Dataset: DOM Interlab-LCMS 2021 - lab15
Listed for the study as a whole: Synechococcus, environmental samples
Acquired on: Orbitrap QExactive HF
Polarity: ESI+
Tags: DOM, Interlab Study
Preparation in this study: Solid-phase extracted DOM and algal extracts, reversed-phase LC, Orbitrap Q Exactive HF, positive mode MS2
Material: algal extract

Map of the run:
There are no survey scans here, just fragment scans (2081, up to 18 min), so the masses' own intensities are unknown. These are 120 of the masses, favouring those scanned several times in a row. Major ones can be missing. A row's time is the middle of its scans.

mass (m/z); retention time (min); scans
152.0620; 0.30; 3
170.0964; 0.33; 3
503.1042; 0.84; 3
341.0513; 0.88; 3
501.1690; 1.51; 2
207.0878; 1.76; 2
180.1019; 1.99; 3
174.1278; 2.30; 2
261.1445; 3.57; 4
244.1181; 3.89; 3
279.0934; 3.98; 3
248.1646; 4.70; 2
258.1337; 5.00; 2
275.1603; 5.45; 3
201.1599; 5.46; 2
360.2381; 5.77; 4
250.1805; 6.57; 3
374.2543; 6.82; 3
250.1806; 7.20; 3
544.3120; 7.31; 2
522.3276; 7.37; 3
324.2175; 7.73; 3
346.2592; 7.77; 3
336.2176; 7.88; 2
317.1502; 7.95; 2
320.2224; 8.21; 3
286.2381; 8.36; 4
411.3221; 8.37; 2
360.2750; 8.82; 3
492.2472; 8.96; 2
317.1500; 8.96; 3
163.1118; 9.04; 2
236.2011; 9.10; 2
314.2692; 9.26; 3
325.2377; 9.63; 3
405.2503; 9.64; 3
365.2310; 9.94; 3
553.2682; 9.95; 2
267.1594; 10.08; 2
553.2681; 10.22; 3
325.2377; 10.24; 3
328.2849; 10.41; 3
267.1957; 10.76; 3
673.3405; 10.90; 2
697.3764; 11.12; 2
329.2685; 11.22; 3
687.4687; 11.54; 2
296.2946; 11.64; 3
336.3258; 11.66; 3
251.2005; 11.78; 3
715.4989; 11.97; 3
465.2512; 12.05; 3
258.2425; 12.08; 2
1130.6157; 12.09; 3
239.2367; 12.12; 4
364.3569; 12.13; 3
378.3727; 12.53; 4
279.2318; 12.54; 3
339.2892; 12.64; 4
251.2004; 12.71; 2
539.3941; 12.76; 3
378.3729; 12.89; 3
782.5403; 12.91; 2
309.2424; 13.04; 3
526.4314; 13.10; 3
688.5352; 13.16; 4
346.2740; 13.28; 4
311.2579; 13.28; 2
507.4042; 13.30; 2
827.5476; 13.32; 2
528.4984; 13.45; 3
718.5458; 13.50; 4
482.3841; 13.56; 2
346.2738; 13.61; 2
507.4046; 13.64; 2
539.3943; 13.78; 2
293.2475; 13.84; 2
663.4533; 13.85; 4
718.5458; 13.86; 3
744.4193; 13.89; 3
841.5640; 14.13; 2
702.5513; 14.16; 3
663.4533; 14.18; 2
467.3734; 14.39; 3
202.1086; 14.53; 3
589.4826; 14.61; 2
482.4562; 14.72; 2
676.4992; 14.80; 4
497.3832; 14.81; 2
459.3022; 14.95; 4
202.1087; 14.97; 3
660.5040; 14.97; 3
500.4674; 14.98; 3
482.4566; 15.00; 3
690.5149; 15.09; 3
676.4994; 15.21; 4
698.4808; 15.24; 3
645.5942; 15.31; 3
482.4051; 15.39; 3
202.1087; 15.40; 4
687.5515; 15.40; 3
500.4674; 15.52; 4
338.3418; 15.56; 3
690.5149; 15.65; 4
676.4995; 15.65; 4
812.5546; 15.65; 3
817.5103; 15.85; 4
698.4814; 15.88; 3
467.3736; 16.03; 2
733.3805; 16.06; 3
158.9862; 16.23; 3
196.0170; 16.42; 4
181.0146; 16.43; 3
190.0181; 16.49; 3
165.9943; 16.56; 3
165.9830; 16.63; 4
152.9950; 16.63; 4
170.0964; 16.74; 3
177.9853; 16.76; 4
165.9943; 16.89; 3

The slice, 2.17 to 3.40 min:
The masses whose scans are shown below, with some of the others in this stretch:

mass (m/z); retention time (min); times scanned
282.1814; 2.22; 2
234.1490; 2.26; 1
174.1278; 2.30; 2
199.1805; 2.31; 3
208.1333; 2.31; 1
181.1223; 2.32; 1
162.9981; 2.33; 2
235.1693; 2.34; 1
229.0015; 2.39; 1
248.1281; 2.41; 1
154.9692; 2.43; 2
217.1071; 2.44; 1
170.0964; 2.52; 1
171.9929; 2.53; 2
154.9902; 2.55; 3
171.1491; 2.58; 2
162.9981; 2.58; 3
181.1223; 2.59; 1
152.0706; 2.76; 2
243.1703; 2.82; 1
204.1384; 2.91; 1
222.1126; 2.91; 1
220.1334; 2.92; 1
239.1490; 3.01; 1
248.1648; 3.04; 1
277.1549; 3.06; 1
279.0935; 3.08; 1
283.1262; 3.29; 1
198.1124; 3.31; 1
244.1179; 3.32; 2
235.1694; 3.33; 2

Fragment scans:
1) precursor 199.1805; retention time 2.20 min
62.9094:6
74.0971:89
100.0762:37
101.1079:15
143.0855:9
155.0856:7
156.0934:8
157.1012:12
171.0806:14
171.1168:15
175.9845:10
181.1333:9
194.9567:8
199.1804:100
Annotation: Likely formula C11H22N2O ([M+H]+, ion C11H23N2O+). Estimated probability 0.82.
Ranked candidates for C11H22N2O [M+H]+: 3-cyclohexyl-1,1-diethylurea, CCN(CC)C(=O)NC1CCCCC1, p=10%; something else, p=90%
Peak assignments: m/z 74.0971 C4H12N+ (C7H11NO lost); m/z 100.0762 C5H10NO+ (C6H13N lost); m/z 101.1079 C5H13N2+ (C6H10O lost); m/z 199.1804 C11H23N2O+ precursor

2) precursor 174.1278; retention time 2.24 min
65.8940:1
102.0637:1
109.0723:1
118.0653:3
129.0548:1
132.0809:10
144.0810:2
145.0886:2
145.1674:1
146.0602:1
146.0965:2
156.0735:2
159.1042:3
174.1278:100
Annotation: Likely formula C12H15N ([M+H]+, ion C12H16N+). Estimated probability 1.00.
Ranked candidates for C12H15N [M+H]+: 2,2,4-Trimethyl-1,2-dihydroquinoline, CC1=CC(C)(C)Nc2ccccc21, p=29%; something else, p=71%
Peak assignments: m/z 118.0653 C8H8N+ (C4H8 lost); m/z 132.0809 C9H10N+ (C3H6 lost); m/z 144.0810 C10H10N+ (C2H6 lost); m/z 145.0886 C10H11N+•; m/z 146.0965 C10H12N+ (C2H4 lost); m/z 159.1042 C11H13N+•; m/z 174.1278 C12H16N+ precursor

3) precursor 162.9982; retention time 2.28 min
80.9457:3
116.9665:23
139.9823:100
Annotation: Likely inorganic or metal-containing ion. Estimated probability 0.80.

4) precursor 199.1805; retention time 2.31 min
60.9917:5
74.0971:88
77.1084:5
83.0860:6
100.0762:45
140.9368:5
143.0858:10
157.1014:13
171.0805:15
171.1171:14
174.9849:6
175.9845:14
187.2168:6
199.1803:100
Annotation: Likely formula C11H22N2O ([M+H]+, ion C11H23N2O+). Estimated probability 0.82.
Ranked candidates for C11H22N2O [M+H]+: 3-cyclohexyl-1,1-diethylurea, CCN(CC)C(=O)NC1CCCCC1, p=10%; something else, p=90%
Peak assignments: m/z 74.0971 C4H12N+ (C7H11NO lost); m/z 83.0860 C6H11+ (C5H12N2O lost); m/z 100.0762 C5H10NO+ (C6H13N lost); m/z 199.1803 C11H23N2O+ precursor

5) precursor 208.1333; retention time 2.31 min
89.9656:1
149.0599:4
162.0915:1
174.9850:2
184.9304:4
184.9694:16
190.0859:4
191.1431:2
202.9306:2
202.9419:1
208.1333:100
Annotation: The ion is C12H18NO2+. This scan alone may not settle the call.

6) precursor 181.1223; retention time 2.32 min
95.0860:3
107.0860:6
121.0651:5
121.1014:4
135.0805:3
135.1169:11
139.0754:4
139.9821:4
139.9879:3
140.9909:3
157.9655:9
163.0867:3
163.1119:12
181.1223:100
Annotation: Likely formula C11H16O2 ([M+H]+, ion C11H17O2+). Estimated probability 0.75.
Peak assignments: m/z 95.0860 C7H11+ (C4H6O2 lost); m/z 107.0860 C8H11+ (C3H6O2 lost); m/z 121.0651 C8H9O+ (C3H8O lost); m/z 121.1014 C9H13+ (C2H4O2 lost); m/z 135.0805 C9H11O+ (C2H6O lost); m/z 135.1169 C10H15+ (CH2O2 lost); m/z 139.0754 C8H11O2+ (C3H6 lost); m/z 163.1119 C11H15O+ (H2O lost); m/z 181.1223 C11H17O2+ precursor

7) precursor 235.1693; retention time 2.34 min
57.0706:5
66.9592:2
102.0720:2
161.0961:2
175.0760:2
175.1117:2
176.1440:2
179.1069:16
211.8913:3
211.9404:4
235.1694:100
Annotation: Likely formula C15H22O2 ([M+H]+, ion C15H23O2+). Estimated probability 0.96.
Ranked candidates for C15H22O2 [M+H]+: 3,5-Ditert-butyl-4-hydroxybenzaldehyde, CC(C)(C)c1cc(C=O)cc(C(C)(C)C)c1O, p=38%; butyl 4-(2-methylpropyl)benzoate, CCCCOC(=O)c1ccc(CC(C)C)cc1, p=6%; something else, p=56%
Peak assignments: m/z 57.0706 C4H9+ (C11H14O2 lost); m/z 161.0961 C11H13O+ (C4H10O lost); m/z 175.1117 C12H15O+ (C3H8O lost); m/z 179.1069 C11H15O2+ (C4H8 lost); m/z 235.1694 C15H23O2+ precursor

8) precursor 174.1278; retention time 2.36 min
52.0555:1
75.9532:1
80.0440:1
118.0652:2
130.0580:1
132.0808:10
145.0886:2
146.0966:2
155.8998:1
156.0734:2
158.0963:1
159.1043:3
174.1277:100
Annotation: Tentatively 2,2,4-Trimethyl-1,2-dihydroquinoline, CC1=CC(C)(C)Nc2ccccc21 or a related isomer (C12H15N, [M+H]+). Estimated probability 0.60.
Ranked candidates for C12H15N [M+H]+: 2,2,4-Trimethyl-1,2-dihydroquinoline, CC1=CC(C)(C)Nc2ccccc21, p=39%; something else, p=61%
Peak assignments: m/z 118.0652 C8H8N+ (C4H8 lost); m/z 132.0808 C9H10N+ (C3H6 lost); m/z 145.0886 C10H11N+•; m/z 146.0966 C10H12N+ (C2H4 lost); m/z 158.0963 C11H12N+ (CH4 lost); m/z 159.1043 C11H13N+•; m/z 174.1277 C12H16N+ precursor

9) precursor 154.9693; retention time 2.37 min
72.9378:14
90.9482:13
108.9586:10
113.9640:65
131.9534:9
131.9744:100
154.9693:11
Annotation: Likely inorganic or metal-containing ion. Estimated probability 0.80.

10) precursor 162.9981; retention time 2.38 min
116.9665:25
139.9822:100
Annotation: Likely inorganic or metal-containing ion. Estimated probability 0.80.

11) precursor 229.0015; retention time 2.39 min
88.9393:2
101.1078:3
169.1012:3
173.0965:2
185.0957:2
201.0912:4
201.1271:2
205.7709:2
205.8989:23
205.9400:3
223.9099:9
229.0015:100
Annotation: Likely inorganic or metal-containing ion. This scan alone may not settle the call. Estimated probability 0.78.

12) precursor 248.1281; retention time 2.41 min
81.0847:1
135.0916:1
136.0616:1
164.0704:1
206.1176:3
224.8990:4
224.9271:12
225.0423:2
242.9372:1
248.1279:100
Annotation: Mass differences fit C2H2O to 206.1176.

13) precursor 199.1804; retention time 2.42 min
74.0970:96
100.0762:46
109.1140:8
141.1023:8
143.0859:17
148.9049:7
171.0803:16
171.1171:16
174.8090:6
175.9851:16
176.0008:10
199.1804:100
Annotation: Low-mass fragments fit 141.1023 C7H13N2O+, 100.0762 C5H10NO+, 74.0970 C4H12N+. Tentative formulas, best first: C11H23N2O+, score 0.48.

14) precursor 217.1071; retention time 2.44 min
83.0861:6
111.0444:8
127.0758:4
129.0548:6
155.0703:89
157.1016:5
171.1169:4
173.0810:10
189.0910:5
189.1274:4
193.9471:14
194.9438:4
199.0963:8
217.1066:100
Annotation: Likely formula C10H16O5 ([M+H]+, ion C10H17O5+). Estimated probability 0.82.
Peak assignments: m/z 83.0861 C6H11+ (C4H6O5 lost); m/z 111.0444 C6H7O2+ (C4H10O3 lost); m/z 127.0758 C7H11O2+ (C3H6O3 lost); m/z 129.0548 C6H9O3+ (C4H8O2 lost); m/z 155.0703 C8H11O3+ (C2H6O2 lost); m/z 173.0810 C8H13O4+ (C2H4O lost); m/z 199.0963 C10H15O4+ (H2O lost); m/z 217.1066 C10H17O5+ precursor

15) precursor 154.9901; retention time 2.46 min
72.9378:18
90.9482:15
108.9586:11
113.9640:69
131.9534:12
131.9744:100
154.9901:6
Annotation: Likely inorganic or metal-containing ion. Estimated probability 0.80.

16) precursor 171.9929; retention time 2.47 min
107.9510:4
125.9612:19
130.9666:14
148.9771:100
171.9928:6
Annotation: Likely inorganic or metal-containing ion. Estimated probability 0.80.

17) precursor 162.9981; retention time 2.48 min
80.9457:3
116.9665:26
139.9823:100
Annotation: Likely inorganic or metal-containing ion. Estimated probability 0.80.

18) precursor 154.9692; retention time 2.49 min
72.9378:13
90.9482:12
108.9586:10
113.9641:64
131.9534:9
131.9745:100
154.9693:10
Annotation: Likely inorganic or metal-containing ion. Estimated probability 0.80.

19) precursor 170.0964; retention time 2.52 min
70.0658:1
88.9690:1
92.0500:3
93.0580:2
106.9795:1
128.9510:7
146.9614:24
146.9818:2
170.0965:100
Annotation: Best ion formula, uncertain: C12H12N+.

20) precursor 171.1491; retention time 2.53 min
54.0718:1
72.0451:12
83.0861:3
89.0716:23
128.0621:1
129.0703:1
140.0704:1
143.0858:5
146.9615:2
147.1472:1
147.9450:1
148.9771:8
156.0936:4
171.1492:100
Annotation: Tentatively 3-Cyclohexyl-1,1-dimethylurea, CN(C)C(=O)NC1CCCCC1 (C9H18N2O, [M+H]+). Estimated probability 0.56.
Ranked candidates for C9H18N2O [M+H]+: 3-Cyclohexyl-1,1-dimethylurea, CN(C)C(=O)NC1CCCCC1, p=56%; something else, p=44%
Peak assignments: m/z 72.0451 C3H6NO+ (C6H13N lost); m/z 83.0861 C6H11+ (C3H8N2O lost); m/z 89.0716 C3H9N2O+ (C6H10 lost); m/z 171.1492 C9H19N2O+ precursor

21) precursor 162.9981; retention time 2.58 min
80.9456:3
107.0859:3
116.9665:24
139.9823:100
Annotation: Likely inorganic or metal-containing ion. Estimated probability 0.80.

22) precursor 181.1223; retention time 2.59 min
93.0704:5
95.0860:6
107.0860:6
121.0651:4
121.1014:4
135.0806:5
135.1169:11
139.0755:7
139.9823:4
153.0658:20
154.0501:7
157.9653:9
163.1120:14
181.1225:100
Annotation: Mass differences fit H2O to 163.1120, C3H6 to 139.0755, CH2O2 to 135.1169, C2H6O to 135.0806. Low-mass fragments fit 163.1120 C11H15O+, 135.1169 C10H15+, 135.0806 C9H11O+, 121.1014 C9H13+, 121.0651 C8H9O+, 107.0860 C8H11+, 95.0860 C7H11+, 93.0704 C7H9+.

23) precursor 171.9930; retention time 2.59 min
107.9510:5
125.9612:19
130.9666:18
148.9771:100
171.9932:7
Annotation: Likely inorganic or metal-containing ion. Estimated probability 0.80.

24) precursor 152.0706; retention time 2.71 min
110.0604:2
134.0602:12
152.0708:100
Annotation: The ion is C8H10NO2+. This scan alone may not settle the call. Estimated probability 0.98.
Peak assignments: m/z 110.0604 C6H8NO+ (C2H2O lost); m/z 134.0602 C8H8NO+ (H2O lost); m/z 152.0708 C8H10NO2+ precursor

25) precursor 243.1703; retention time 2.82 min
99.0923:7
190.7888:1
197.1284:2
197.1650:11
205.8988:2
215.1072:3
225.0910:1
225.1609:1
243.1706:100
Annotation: The ion is C12H23N2O3+. Estimated probability 0.91.
Peak assignments: m/z 99.0923 C5H11N2+ (C7H12O3 lost); m/z 197.1284 C10H17N2O2+ (C2H6O lost); m/z 197.1650 C11H21N2O+ (CH2O2 lost); m/z 225.1609 C12H21N2O2+ (H2O lost); m/z 243.1706 C12H23N2O3+ precursor

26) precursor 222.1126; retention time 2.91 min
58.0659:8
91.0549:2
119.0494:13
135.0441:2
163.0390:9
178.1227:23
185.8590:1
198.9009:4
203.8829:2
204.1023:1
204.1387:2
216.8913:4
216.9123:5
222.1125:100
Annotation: The ion is C12H16NO3+. Estimated probability 1.00.
Peak assignments: m/z 58.0659 C3H8N+ (C9H8O3 lost); m/z 91.0549 C7H7+ (C5H9NO3 lost); m/z 119.0494 C8H7O+ (C4H9NO2 lost); m/z 135.0441 C8H7O2+ (C4H9NO lost); m/z 163.0390 C9H7O3+ (C3H9N lost); m/z 178.1227 C11H16NO+ (CO2 lost); m/z 204.1023 C12H14NO2+ (H2O lost); m/z 222.1125 C12H16NO3+ precursor

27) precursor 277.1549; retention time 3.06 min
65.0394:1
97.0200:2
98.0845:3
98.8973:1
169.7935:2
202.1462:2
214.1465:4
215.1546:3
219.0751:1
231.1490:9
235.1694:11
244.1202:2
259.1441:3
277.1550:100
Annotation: Best ion formula, uncertain: C15H21N2O3+. Estimated probability 0.61.
Peak assignments: m/z 65.0394 C5H5+; m/z 202.1462 C13H18N2+•; m/z 214.1465 C14H18N2+•; m/z 215.1546 C14H19N2+ (CH2O3 lost); m/z 231.1490 C14H19N2O+ (CH2O2 lost); m/z 244.1202 C14H16N2O2+•; m/z 259.1441 C15H19N2O2+ (H2O lost); m/z 277.1550 C15H21N2O3+ precursor

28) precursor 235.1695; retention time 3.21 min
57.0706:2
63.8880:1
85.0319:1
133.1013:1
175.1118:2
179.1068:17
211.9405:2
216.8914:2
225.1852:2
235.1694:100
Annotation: [M+H]+ of C15H22O2, probably 3,5-Ditert-butyl-4-hydroxybenzaldehyde, CC(C)(C)c1cc(C=O)cc(C(C)(C)C)c1O. Estimated probability 0.70.
Ranked candidates for C15H22O2 [M+H]+: 3,5-Ditert-butyl-4-hydroxybenzaldehyde, CC(C)(C)c1cc(C=O)cc(C(C)(C)C)c1O, p=70%; 3,5-Di-tert-butylsalicylaldehyde, CC(C)(C)c1cc(C=O)c(O)c(C(C)(C)C)c1, p=17%; something else, p=13%
Peak assignments: m/z 57.0706 C4H9+ from *C(C)(C)C; m/z 133.1013 C10H13+ (C5H10O2 lost); m/z 175.1118 C12H15O+ (C3H8O lost); m/z 179.1068 C11H15O2+ from *c1cc(C=O)cc(C(C)(C)C)c1O; m/z 235.1694 C15H23O2+ precursor

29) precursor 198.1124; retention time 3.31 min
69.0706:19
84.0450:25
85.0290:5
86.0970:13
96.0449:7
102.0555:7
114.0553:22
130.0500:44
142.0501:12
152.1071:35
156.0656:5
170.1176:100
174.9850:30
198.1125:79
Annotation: The ion is C10H16NO3+. Estimated probability 1.00. Class: Carboxylic acids and derivatives.
Peak assignments: m/z 69.0706 C5H9+ (C5H7NO3 lost); m/z 84.0450 C4H6NO+ (C6H10O2 lost); m/z 85.0290 C4H5O2+ (C6H11NO lost); m/z 86.0970 C5H12N+ (C5H4O3 lost); m/z 96.0449 C5H6NO+ (C5H10O2 lost); m/z 102.0555 C4H8NO2+ (C6H8O lost); m/z 114.0553 C5H8NO2+ (C5H8O lost); m/z 130.0500 C5H8NO3+ (C5H8 lost); m/z 142.0501 C6H8NO3+ (C4H8 lost); m/z 152.1071 C9H14NO+ (CH2O2 lost); m/z 156.0656 C7H10NO3+ (C3H6 lost); m/z 170.1176 C9H16NO2+ (CO lost); m/z 198.1125 C10H16NO3+ precursor

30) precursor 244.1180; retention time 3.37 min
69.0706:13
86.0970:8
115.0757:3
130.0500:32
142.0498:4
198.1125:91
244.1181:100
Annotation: The ion is C11H18NO5+. Estimated probability 1.00.
Peak assignments: m/z 69.0706 C5H9+ (C6H9NO5 lost); m/z 86.0970 C5H12N+ (C6H6O5 lost); m/z 130.0500 C5H8NO3+ (C6H10O2 lost); m/z 142.0498 C6H8NO3+ (C5H10O2 lost); m/z 198.1125 C10H16NO3+ (CH2O2 lost); m/z 244.1181 C11H18NO5+ precursor

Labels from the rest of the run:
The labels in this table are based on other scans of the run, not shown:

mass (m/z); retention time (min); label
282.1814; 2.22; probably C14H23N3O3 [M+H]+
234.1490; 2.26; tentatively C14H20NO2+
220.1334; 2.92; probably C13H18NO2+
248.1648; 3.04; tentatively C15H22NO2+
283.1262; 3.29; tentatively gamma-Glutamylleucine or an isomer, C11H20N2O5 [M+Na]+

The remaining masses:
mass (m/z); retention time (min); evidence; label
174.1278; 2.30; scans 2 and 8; tentatively 2,2,4-Trimethyl-1,2-dihydroquinoline or an isomer, C12H15N [M+H]+, usually a lab contaminant
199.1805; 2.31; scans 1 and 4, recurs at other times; probably C11H22N2O [M+H]+ (perhaps background, or a peak's tail)
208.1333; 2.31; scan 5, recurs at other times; probably C12H18NO2+ (perhaps background, or a peak's tail)
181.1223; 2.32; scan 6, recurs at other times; probably C11H16O2 [M+H]+ (perhaps background, or a peak's tail)
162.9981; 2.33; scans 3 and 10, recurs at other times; probably an inorganic or metal-containing ion (perhaps background, or a peak's tail)
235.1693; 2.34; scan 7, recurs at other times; probably C15H22O2 [M+H]+ (perhaps background, or a peak's tail)
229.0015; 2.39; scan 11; probably an inorganic or metal-containing ion
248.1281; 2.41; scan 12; unlabelled
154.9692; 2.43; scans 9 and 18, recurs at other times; probably an inorganic or metal-containing ion (perhaps background, or a peak's tail)
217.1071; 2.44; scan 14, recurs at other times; probably C10H16O5 [M+H]+ (perhaps background, or a peak's tail)
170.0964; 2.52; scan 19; tentatively C12H12N+
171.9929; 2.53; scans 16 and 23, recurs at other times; probably an inorganic or metal-containing ion (perhaps background, or a peak's tail)
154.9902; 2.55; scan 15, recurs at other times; probably an inorganic or metal-containing ion (perhaps background, or a peak's tail)
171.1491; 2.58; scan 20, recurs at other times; tentatively 3-Cyclohexyl-1,1-dimethylurea, C9H18N2O [M+H]+ (perhaps background, or a peak's tail)
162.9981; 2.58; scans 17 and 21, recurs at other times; probably an inorganic or metal-containing ion (perhaps background, or a peak's tail)
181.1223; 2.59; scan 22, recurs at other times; unlabelled (perhaps background, or a peak's tail)
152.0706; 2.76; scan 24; probably C8H10NO2+
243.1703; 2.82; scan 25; C12H23N2O3+
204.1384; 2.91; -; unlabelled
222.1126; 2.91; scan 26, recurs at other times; C12H16NO3+ (perhaps background, or a peak's tail)
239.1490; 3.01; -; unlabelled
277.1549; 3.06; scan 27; tentatively C15H21N2O3+
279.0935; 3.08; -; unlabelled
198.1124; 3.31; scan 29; C10H16NO3+
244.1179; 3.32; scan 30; C11H18NO5+
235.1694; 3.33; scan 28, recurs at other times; likely 3,5-Ditert-butyl-4-hydroxybenzaldehyde, C15H22O2 [M+H]+, usually a lab contaminant (perhaps background, or a peak's tail)